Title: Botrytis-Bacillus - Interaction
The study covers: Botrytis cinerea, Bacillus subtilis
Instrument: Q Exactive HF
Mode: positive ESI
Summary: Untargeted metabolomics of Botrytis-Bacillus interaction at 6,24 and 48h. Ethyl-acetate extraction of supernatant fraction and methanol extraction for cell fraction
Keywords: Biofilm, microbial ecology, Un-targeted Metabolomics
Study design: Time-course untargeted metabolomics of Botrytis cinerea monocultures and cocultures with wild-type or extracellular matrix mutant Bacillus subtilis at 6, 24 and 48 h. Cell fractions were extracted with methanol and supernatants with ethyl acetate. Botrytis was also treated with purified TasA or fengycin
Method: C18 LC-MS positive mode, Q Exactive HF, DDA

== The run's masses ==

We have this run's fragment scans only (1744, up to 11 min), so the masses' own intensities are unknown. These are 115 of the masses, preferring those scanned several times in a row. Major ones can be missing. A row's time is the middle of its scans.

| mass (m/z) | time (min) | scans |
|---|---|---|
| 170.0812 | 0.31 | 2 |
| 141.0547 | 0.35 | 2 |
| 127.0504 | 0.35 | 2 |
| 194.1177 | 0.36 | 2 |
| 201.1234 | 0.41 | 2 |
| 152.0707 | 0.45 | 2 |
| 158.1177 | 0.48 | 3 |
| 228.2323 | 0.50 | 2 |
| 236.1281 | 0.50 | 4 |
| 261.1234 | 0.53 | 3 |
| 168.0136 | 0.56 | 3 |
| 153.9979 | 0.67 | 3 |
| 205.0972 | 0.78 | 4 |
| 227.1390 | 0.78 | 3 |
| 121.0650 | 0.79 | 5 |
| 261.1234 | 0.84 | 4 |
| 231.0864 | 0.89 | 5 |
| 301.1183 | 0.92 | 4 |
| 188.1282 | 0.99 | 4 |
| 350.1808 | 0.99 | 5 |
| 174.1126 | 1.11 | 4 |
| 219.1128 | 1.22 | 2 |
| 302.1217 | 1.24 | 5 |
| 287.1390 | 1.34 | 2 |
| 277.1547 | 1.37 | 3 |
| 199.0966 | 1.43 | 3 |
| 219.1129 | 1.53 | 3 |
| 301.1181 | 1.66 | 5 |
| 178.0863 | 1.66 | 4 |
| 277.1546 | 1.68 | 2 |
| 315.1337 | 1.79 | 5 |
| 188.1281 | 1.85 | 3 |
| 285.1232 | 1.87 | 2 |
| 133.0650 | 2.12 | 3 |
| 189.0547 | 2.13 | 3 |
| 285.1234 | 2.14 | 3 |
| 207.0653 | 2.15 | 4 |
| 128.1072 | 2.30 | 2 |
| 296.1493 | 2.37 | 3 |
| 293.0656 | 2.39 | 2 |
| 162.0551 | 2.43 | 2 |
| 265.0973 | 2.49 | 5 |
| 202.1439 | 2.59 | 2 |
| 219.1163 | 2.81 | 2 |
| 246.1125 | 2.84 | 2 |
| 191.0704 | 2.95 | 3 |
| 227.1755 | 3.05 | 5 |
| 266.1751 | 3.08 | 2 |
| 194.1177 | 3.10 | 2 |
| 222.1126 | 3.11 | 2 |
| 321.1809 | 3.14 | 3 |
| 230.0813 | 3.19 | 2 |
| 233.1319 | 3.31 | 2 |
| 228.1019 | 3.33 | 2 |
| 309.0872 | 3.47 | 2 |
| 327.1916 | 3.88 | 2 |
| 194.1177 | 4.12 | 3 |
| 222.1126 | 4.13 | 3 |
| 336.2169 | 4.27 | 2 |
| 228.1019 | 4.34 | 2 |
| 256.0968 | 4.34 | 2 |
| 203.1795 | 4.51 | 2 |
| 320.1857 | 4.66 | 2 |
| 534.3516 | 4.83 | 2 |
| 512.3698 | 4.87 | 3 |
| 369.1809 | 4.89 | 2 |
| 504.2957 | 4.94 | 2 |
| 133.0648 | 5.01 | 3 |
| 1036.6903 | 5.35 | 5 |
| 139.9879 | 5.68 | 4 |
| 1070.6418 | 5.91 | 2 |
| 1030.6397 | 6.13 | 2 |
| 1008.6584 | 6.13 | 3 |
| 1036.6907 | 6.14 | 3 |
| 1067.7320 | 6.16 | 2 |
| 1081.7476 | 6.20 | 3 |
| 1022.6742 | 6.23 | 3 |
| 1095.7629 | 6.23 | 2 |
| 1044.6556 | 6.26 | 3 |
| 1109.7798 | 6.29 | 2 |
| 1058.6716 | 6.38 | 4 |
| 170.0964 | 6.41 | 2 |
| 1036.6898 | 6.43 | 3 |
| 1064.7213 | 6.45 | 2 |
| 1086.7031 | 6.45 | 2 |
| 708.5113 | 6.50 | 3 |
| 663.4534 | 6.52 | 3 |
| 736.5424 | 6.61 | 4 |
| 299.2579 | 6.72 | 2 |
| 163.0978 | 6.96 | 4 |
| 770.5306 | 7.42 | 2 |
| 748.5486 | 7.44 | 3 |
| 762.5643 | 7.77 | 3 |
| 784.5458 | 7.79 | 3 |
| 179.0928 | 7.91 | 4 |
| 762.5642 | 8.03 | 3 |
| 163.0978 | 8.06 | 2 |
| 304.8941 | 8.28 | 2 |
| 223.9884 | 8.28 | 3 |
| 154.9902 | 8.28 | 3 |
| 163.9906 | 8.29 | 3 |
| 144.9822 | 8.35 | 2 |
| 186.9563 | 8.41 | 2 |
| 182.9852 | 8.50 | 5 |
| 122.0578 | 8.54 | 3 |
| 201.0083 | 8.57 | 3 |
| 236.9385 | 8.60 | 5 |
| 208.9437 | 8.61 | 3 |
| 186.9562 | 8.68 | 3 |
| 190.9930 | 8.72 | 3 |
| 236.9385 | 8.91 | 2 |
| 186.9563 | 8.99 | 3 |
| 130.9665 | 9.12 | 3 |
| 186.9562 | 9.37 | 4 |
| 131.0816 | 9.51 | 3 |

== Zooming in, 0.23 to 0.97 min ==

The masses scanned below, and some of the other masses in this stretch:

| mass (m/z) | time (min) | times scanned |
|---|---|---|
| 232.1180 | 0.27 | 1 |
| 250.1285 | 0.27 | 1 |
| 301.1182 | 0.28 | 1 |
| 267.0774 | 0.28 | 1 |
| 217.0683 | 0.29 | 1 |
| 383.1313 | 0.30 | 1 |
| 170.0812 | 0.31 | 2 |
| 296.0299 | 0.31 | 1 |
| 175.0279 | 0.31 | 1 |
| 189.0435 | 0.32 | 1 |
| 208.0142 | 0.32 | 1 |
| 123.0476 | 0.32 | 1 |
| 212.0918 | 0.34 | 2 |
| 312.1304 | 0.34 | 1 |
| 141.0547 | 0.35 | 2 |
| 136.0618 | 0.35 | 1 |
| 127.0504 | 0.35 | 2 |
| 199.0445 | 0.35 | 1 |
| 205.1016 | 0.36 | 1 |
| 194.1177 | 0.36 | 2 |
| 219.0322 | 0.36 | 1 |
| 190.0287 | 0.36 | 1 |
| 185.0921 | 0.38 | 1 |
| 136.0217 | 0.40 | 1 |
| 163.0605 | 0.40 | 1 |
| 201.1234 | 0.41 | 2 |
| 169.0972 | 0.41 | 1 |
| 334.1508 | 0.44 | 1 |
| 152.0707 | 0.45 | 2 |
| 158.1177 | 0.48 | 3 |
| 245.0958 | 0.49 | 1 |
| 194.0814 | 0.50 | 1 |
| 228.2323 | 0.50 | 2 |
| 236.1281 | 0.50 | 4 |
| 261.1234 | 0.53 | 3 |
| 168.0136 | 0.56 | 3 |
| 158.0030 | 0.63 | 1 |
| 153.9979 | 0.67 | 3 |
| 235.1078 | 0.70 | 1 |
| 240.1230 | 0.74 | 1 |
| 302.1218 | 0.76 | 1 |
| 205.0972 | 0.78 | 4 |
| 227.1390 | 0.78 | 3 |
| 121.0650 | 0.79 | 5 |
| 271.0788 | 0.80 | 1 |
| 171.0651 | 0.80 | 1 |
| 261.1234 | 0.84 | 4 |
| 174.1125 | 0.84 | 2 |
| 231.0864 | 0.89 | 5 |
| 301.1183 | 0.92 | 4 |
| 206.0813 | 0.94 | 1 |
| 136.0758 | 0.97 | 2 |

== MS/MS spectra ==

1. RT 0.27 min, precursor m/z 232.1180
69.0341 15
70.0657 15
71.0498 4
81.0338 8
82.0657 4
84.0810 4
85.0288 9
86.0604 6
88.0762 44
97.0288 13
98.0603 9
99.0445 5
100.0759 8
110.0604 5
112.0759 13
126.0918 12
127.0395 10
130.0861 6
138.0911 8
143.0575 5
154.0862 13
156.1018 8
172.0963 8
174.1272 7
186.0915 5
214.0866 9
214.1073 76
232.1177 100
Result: Composition C10H18NO5+; not identified further. Estimated probability 0.98.
Peaks: 69.0341 = C4H5O+ loss of C6H13NO4 | 70.0657 = C4H8N+ loss of C6H10O5 | 71.0498 = C4H7O+ loss of C6H11NO4 | 81.0338 = C5H5O+ loss of C5H13NO4 | 82.0657 = C5H8N+ loss of C5H10O5 | 84.0810 = C5H10N+ loss of C5H8O5 | 85.0288 = C4H5O2+ loss of C6H13NO3 | 86.0604 = C4H8NO+ loss of C6H10O4 | 88.0762 = C4H10NO+ loss of C6H8O4 | 97.0288 = C5H5O2+ loss of C5H13NO3 | 98.0603 = C5H8NO+ loss of C5H10O4 | 99.0445 = C5H7O2+ loss of C5H11NO3 | 100.0759 = C5H10NO+ loss of C5H8O4 | 110.0604 = C6H8NO+ loss of C4H10O4 | 112.0759 = C6H10NO+ loss of C4H8O4 | 126.0918 = C7H12NO+ loss of C3H6O4 | 127.0395 = C6H7O3+ loss of C4H11NO2 | 130.0861 = C6H12NO2+ loss of C4H6O3 | 138.0911 = C8H12NO+ loss of C2H6O4 | 154.0862 = C8H12NO2+ loss of C2H6O3 | 156.1018 = C8H14NO2+ loss of C2H4O3 | 172.0963 = C8H14NO3+ loss of C2H4O2 | 214.1073 = C10H16NO4+ loss of H2O | 232.1177 = C10H18NO5+ precursor

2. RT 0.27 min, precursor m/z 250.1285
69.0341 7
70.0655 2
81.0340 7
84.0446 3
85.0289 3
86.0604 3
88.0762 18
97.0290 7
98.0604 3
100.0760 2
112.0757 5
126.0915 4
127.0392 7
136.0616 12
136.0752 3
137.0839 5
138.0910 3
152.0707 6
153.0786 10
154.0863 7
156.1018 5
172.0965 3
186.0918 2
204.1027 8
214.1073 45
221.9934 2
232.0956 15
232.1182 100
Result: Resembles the [M+H]+ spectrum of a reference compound (CC(CO)NC(C=O)C(O)C(O)C(O)CO, m/z 238.1285); the precursor differs by +C. 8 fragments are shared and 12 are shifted. Ion C10H20NO6+, neutral C10H19NO6. Treat the relationship as a lead only.
Peaks: 70.0655 = C4H8N+ loss of C6H12O6 | 84.0446 = C4H6NO+ loss of C6H14O5 | 85.0289 = C4H5O2+ loss of C6H15NO4 | 86.0604 = C4H8NO+ loss of C6H12O5 | 88.0762 = C4H10NO+ loss of C6H10O5 | 97.0290 = C5H5O2+ | 98.0604 = C5H8NO+ loss of C5H12O5 | 100.0760 = C5H10NO+ loss of C5H10O5 | 112.0757 = C6H10NO+ loss of C4H10O5 | 126.0915 = C7H12NO+ loss of C3H8O5 | 127.0392 = C6H7O3+ | 136.0752 = C8H10NO+ | 138.0910 = C8H12NO+ | 152.0707 = C8H10NO2+ | 154.0863 = C8H12NO2+ | 156.1018 = C8H14NO2+ loss of C2H6O4 | 172.0965 = C8H14NO3+ loss of C2H6O3 | 214.1073 = C10H16NO4+ loss of 2 H2O | 232.1182 = C10H18NO5+ loss of H2O

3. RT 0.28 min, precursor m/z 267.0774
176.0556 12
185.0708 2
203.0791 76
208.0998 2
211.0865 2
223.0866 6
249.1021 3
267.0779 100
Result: C10H16N2NaO3S+; most likely C10H16N2O3S as [M+Na]+. No structure assigned. Estimated probability 0.91. Class: Carboxylic acids and derivatives. This ion alone may not settle the call.
Peaks: 176.0556 = C7H9N2NaO2+• | 203.0791 = C9H12N2NaO2+ loss of CH4OS | 267.0779 = C10H16N2NaO3S+ precursor

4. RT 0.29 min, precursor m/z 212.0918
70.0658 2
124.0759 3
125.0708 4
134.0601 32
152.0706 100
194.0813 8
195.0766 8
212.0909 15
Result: C10H14NO4+; most likely C10H13NO4 as [M+H]+. No structure assigned. Estimated probability 0.99.
Chance of each structure for C10H13NO4 [M+H]+: CC(=O)OCc1c(CO)cnc(C)c1O (0.08) | CC(=O)OCc1cnc(C)c(O)c1CO (in silico) (0.03) | none of these (0.89)
Peaks: 134.0601 = C8H8NO+ loss of C2H6O3 | 152.0706 = C8H10NO2+ loss of C2H4O2 | 194.0813 = C10H12NO3+ loss of H2O | 212.0909 = C10H14NO4+ precursor

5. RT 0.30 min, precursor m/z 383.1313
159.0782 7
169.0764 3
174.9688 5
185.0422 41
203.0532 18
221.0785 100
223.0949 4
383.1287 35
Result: C16H24NaO9+; most likely C16H24O9 as [M+Na]+. No structure assigned. Estimated probability 0.99.
Chance of each structure for C16H24O9 [M+Na]+: Deoxyloganic acid (Not validated), CC1CCC2C(C(=O)O)=COC(OC3OC(CO)C(O)C(O)C3O)C12 (0.10) | none of these (0.90)
Peaks: 159.0782 = C9H12NaO+ | 185.0422 = C6H10NaO5+ loss of C10H14O4 | 203.0532 = C6H12NaO6+ loss of C10H12O3 | 221.0785 = C10H14NaO4+ loss of C6H10O5 | 383.1287 = C16H24NaO9+ precursor

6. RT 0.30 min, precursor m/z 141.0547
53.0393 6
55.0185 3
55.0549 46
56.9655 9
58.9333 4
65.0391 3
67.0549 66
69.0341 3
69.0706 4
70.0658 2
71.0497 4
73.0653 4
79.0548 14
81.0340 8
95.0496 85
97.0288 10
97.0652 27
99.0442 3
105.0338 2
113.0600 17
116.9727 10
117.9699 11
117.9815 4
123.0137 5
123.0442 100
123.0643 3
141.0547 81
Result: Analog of 4-Hydroxybenzoic acid (O=C(O)c1ccc(O)cc1); mass difference +2.0157, +H2. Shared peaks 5, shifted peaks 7. So [M+H]+ of C7H8O3. Likely change: two more hydrogens (a reduced form). The link is tentative.
Peaks: 53.0393 = C4H5+ loss of C3H4O3 | 55.0185 = C3H3O+ loss of C4H6O2 | 55.0549 = C4H7+ loss of C3H2O3 | 65.0391 = C5H5+ loss of C2H4O3 | 67.0549 = C5H7+ loss of C2H2O3 | 69.0706 = C5H9+ loss of C2O3 | 79.0548 = C6H7+ loss of CH2O3 | 81.0340 = C5H5O+ loss of C2H4O2 | 95.0496 = C6H7O+ loss of CH2O2 | 97.0652 = C6H9O+ loss of CO2 | 113.0600 = C6H9O2+ loss of CO | 123.0442 = C7H7O2+ loss of H2O | 141.0547 = C7H9O3+ precursor

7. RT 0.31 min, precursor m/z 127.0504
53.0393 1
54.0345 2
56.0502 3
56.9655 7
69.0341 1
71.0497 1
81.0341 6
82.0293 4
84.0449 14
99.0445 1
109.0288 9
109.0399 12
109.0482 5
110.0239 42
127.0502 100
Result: C5H6N2O2, [M+H]+: Thymine or an isomer (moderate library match). Cc1cnc(O)nc1O.
Peaks: 54.0345 = C3H4N+ loss of C2H3NO2 | 56.0502 = C3H6N+ loss of C2HNO2 | 82.0293 = C4H4NO+ loss of CH3NO | 84.0449 = C4H6NO+ loss of HNCO | 109.0399 = C5H5N2O+ loss of H2O | 110.0239 = C5H4NO2+ loss of NH3 | 127.0502 = C5H7N2O2+ precursor

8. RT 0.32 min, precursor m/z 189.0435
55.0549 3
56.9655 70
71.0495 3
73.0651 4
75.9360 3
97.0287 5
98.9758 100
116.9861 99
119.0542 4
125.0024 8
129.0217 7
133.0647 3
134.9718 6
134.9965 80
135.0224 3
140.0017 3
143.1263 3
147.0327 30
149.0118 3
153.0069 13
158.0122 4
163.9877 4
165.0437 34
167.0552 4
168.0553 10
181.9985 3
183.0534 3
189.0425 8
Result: Probably not a sample metabolite as such: calcium adduct ion, CaC6H13O4+. Estimated probability 0.91.

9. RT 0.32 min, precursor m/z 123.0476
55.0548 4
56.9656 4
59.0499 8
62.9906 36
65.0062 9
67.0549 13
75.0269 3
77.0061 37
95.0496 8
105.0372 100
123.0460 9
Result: C4H11O2S+; most likely C4H10O2S as [M+H]+. No structure assigned. Estimated probability 0.93.
Chance of each structure for C4H10O2S [M+H]+: 3-methylsulfinylpropan-1-ol, C[S+]([O-])CCCO (in silico) (0.09) | Thiodiglycol, OCCSCCO (0.03) | none of these (0.88)
Peaks: 59.0499 = C3H7O+ loss of CH4OS | 62.9906 = CH3OS+ loss of C3H8O | 65.0062 = CH5OS+ loss of C3H6O | 77.0061 = C2H5OS+ loss of C2H6O | 105.0372 = C4H9OS+ loss of H2O

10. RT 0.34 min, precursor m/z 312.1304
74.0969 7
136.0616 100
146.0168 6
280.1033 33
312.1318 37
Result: C12H18N5O5+; most likely C12H17N5O5 as [M+H]+. No structure assigned. Estimated probability 0.82. Class: Purine nucleosides.
Peaks: 74.0969 = C4H12N+ | 312.1318 = C12H18N5O5+ precursor

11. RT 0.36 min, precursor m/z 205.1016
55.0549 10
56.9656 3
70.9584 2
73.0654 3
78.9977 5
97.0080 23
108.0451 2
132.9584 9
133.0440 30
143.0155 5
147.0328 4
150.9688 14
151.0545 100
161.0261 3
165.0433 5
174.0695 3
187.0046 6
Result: Formula candidates: C16H13+ 0.24. Small ions: 55.0549 C4H7+.

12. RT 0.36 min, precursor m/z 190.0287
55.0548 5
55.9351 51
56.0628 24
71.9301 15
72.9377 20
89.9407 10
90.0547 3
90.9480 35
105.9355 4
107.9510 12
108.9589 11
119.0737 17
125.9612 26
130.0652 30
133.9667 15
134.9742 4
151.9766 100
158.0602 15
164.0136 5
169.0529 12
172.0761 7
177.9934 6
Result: Likely inorganic or metal-containing ion. Estimated probability 0.80.

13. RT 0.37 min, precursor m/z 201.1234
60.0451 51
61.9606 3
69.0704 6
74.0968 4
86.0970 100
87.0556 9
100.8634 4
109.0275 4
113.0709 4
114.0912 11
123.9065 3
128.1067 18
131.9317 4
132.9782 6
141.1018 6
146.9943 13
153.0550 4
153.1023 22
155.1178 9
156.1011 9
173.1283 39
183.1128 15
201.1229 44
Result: Composition C9H17N2O3+; not identified further. Estimated probability 1.00. Class: Carboxylic acids and derivatives.
Peaks: 60.0451 = C2H6NO+ loss of C7H11NO2 | 69.0704 = C5H9+ loss of C4H8N2O3 | 86.0970 = C5H12N+ loss of C4H5NO3 | 87.0556 = C3H7N2O+ loss of C6H10O2 | 114.0912 = C6H12NO+ loss of C3H5NO2 | 128.1067 = C7H14NO+ loss of C2H3NO2 | 141.1018 = C7H13N2O+ loss of C2H4O2 | 153.1023 = C8H13N2O+ loss of CH4O2 | 155.1178 = C8H15N2O+ loss of CH2O2 | 173.1283 = C8H17N2O2+ loss of CO | 183.1128 = C9H15N2O2+ loss of H2O | 201.1229 = C9H17N2O3+ precursor

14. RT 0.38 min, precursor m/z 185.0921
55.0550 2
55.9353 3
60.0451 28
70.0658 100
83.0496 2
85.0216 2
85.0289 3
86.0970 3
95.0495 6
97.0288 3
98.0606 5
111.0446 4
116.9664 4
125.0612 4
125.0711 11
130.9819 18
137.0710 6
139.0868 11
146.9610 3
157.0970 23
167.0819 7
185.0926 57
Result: Composition C8H13N2O3+; not identified further. Estimated probability 1.00. Class: Carboxylic acids and derivatives.
Chance of each structure for C8H12N2O3 [M+H]+: O=C1NC(CO)C(=O)N2CCCC12 (0.47) | none of these (0.53)
Peaks: 60.0451 = C2H6NO+ loss of C6H7NO2 | 70.0658 = C4H8N+ loss of C4H5NO3 | 95.0495 = C6H7O+ loss of C2H6N2O2 | 98.0606 = C5H8NO+ loss of C3H5NO2 | 125.0711 = C6H9N2O+ loss of C2H4O2 | 137.0710 = C7H9N2O+ loss of CH4O2 | 139.0868 = C7H11N2O+ loss of CH2O2 | 157.0970 = C7H13N2O2+ loss of CO | 167.0819 = C8H11N2O2+ loss of H2O | 185.0926 = C8H13N2O3+ precursor

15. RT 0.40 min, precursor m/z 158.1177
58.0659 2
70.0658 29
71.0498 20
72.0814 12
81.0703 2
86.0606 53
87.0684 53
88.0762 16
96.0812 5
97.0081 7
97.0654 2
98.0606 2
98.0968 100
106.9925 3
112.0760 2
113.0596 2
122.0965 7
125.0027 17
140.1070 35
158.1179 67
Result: C8H16NO2+; most likely C8H15NO2 as [M+H]+. No structure assigned. Estimated probability 0.77.
Peaks: 70.0658 = C4H8N+ loss of C4H8O2 | 71.0498 = C4H7O+ loss of C4H9NO | 72.0814 = C4H10N+ loss of C4H6O2 | 86.0606 = C4H8NO+ loss of C4H8O | 88.0762 = C4H10NO+ loss of C4H6O | 96.0812 = C6H10N+ loss of C2H6O2 | 98.0968 = C6H12N+ loss of C2H4O2 | 122.0965 = C8H12N+ loss of 2 H2O | 140.1070 = C8H14NO+ loss of H2O | 158.1179 = C8H16NO2+ precursor

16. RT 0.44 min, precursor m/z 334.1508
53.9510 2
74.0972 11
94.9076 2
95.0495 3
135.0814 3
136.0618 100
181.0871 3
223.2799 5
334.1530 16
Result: Best ion formula, uncertain: C15H20N5O4+. Estimated probability 0.57.
Peaks: 74.0972 = C4H12N+ | 136.0618 = C5H6N5+ loss of C10H14O4 | 334.1530 = C15H20N5O4+ precursor

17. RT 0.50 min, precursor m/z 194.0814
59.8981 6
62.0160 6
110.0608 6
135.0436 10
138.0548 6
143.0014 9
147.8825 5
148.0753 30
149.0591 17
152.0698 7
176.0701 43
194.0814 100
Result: C10H12NO3+; most likely C10H11NO3 as [M+H]+. No structure assigned. Estimated probability 0.84.
Peaks: 110.0608 = C6H8NO+ loss of C4H4O2 | 135.0436 = C8H7O2+ loss of C2H5NO | 138.0548 = C7H8NO2+ loss of C3H4O | 148.0753 = C9H10NO+ loss of CH2O2 | 149.0591 = C9H9O2+ loss of CH3NO | 176.0701 = C10H10NO2+ loss of H2O | 194.0814 = C10H12NO3+ precursor

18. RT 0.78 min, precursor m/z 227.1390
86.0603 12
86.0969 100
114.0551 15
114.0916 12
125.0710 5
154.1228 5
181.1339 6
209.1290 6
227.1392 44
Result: C11H19N2O3+; most likely C11H18N2O3 as [M+H]+. No structure assigned. Estimated probability 0.84. Class: Carboxylic acids and derivatives.
Chance of each structure for C11H18N2O3 [M+H]+: cyclo(L-Leu-L-4-Hyp), CC(C)CC1NC(=O)C2CC(O)CN2C1=O (0.15) | CC(C)CC1NC(=O)C2C(O)CCN2C1=O (0.11) | CCC(C)C1NC(=O)C2CC(O)CN2C1=O (0.06) | CCC(C)C1NC(=O)C2C(O)CCN2C1=O (0.04) | CC(C)CC1N=C(O)C2CCC(O)N2C1=O (0.03) | none of these (0.61)
Peaks: 86.0603 = C4H8NO+ loss of C7H11NO2 | 86.0969 = C5H12N+ loss of C6H7NO3 | 114.0551 = C5H8NO2+ loss of C6H11NO | 114.0916 = C6H12NO+ loss of C5H7NO2 | 125.0710 = C6H9N2O+ loss of C5H10O2 | 154.1228 = C9H16NO+ loss of C2H3NO2 | 181.1339 = C10H17N2O+ loss of CH2O2 | 209.1290 = C11H17N2O2+ loss of H2O | 227.1392 = C11H19N2O3+ precursor

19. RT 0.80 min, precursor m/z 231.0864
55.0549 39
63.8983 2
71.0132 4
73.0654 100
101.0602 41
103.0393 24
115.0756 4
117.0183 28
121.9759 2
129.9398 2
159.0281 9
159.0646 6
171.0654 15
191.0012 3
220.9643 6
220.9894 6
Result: Best ion formula, uncertain: C10H15O6+. Estimated probability 0.81.
Peaks: 55.0549 = C4H7+ loss of C6H8O6 | 73.0654 = C4H9O+ loss of C6H6O5 | 101.0602 = C5H9O2+ loss of C5H6O4 | 103.0393 = C4H7O3+ loss of C6H8O3 | 115.0756 = C6H11O2+ loss of C4H4O4 | 117.0183 = C4H5O4+ loss of C6H10O2 | 159.0281 = C6H7O5+ loss of C4H8O | 159.0646 = C7H11O4+ loss of C3H4O2 | 171.0654 = C8H11O4+ loss of C2H4O2

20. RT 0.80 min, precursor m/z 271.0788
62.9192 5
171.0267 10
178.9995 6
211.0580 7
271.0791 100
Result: Composition C10H16NaO7+; not identified further. This ion alone may not settle the call. Estimated probability 0.90.
Peaks: 171.0267 = C5H8NaO5+ loss of C5H8O2 | 211.0580 = C8H12NaO5+ loss of C2H4O2 | 271.0791 = C10H16NaO7+ precursor

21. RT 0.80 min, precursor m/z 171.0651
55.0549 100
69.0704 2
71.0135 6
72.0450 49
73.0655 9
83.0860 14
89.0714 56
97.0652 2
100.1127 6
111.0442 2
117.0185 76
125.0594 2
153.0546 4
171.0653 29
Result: Composition C8H11O4+; not identified further. Estimated probability 0.99.
Peaks: 55.0549 = C4H7+ loss of C4H4O4 | 71.0135 = C3H3O2+ loss of C5H8O2 | 73.0655 = C4H9O+ loss of C4H2O3 | 83.0860 = C6H11+ loss of C2O4 | 117.0185 = C4H5O4+ loss of C4H6 | 171.0653 = C8H11O4+ precursor

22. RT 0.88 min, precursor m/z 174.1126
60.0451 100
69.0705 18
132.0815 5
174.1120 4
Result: C8H16NO3+; most likely C8H15NO3 as [M+H]+. No structure assigned. Estimated probability 0.91.
Peaks: 60.0451 = C2H6NO+ loss of C6H10O2 | 69.0705 = C5H9+ loss of C3H7NO3 | 174.1120 = C8H16NO3+ precursor

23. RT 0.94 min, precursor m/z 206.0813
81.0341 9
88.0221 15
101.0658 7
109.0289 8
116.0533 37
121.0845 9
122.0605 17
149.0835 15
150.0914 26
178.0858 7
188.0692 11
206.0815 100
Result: Composition C11H12NO3+; not identified further. Estimated probability 0.99.
Chance of each structure for C11H11NO3 [M+H]+: C#CCCC(=O)Nc1c(O)cccc1O (in silico) (0.16) | none of these (0.84)
Peaks: 81.0341 = C5H5O+ loss of C6H7NO2 | 109.0289 = C6H5O2+ loss of C5H7NO | 122.0605 = C7H8NO+ loss of C4H4O2 | 149.0835 = C9H11NO+• | 150.0914 = C9H12NO+ loss of C2O2 | 178.0858 = C10H12NO2+ loss of CO | 206.0815 = C11H12NO3+ precursor

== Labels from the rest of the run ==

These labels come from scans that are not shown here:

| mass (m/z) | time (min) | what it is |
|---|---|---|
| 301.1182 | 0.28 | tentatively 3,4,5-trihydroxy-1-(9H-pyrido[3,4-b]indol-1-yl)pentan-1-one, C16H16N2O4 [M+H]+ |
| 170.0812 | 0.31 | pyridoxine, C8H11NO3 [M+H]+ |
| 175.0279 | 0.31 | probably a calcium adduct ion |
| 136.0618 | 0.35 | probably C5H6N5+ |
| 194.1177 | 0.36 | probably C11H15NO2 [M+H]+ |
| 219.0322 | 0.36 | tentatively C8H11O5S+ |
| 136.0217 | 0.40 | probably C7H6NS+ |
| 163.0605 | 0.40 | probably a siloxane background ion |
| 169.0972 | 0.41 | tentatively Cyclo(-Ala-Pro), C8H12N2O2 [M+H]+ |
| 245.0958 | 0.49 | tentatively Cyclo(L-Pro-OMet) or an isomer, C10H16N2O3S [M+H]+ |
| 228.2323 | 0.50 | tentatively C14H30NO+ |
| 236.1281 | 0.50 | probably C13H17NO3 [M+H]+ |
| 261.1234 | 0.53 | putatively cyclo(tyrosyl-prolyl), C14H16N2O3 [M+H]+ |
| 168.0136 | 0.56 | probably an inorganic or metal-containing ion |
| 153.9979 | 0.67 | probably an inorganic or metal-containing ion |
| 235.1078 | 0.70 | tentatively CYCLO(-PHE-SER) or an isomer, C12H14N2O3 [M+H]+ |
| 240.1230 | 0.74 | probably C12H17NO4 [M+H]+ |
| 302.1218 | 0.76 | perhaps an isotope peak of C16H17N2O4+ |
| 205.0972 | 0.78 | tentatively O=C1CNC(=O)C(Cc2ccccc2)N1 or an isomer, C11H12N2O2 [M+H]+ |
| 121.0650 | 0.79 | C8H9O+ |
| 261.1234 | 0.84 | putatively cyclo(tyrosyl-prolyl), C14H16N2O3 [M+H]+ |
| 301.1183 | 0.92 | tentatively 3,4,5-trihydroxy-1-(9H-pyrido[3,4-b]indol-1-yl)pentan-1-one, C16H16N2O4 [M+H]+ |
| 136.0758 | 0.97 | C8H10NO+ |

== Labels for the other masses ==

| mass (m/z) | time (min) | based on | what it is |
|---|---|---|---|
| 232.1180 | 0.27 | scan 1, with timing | probably [M+H-H2O]+ of the molecule that gives 250.1285 (C10H19NO6) |
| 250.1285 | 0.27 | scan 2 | probably C10H19NO6 [M+H]+ |
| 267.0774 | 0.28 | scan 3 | probably C10H16N2O3S [M+Na]+ |
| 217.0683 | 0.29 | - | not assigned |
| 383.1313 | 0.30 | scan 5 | probably C16H24O9 [M+Na]+ |
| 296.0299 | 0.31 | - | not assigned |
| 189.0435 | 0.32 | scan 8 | probably a calcium adduct ion |
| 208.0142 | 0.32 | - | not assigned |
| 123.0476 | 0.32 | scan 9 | probably C4H10O2S [M+H]+ |
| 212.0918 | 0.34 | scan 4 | probably C10H13NO4 [M+H]+ |
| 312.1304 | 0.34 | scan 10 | probably C12H17N5O5 [M+H]+ |
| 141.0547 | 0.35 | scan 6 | probably C7H8O3 [M+H]+ |
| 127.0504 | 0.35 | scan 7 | tentatively Thymine or an isomer, C5H6N2O2 [M+H]+ |
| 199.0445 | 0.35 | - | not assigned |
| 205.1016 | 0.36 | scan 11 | not assigned |
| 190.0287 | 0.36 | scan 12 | probably an inorganic or metal-containing ion |
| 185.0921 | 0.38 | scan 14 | C8H13N2O3+ |
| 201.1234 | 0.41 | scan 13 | C9H17N2O3+ |
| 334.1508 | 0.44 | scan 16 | tentatively C15H20N5O4+ |
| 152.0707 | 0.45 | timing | probably [M+H-NH3]+ of the molecule that gives 169.0972 (tentatively Cyclo(-Ala-Pro)) |
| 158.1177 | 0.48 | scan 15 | probably C8H15NO2 [M+H]+ |
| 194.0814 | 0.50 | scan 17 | probably C10H11NO3 [M+H]+ |
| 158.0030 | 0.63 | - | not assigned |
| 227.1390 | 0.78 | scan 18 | probably C11H18N2O3 [M+H]+ |
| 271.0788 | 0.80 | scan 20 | probably C10H16NaO7+ |
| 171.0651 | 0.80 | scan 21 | C8H11O4+ |
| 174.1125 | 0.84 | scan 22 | probably C8H15NO3 [M+H]+ |
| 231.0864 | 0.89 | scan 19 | tentatively C10H15O6+ |
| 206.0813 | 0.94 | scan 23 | C11H12NO3+ |

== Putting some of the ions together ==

- At 0.27 min, 2 masses probably come from one molecule, C10H19NO6: 250.1285 [M+H]+ and 232.1180 [M+H-H2O]+.
- At 0.41 min, 2 masses probably come from one molecule, tentatively Cyclo(-Ala-Pro) (C8H12N2O2): 169.0972 [M+H]+ and 152.0707 [M+H-NH3]+.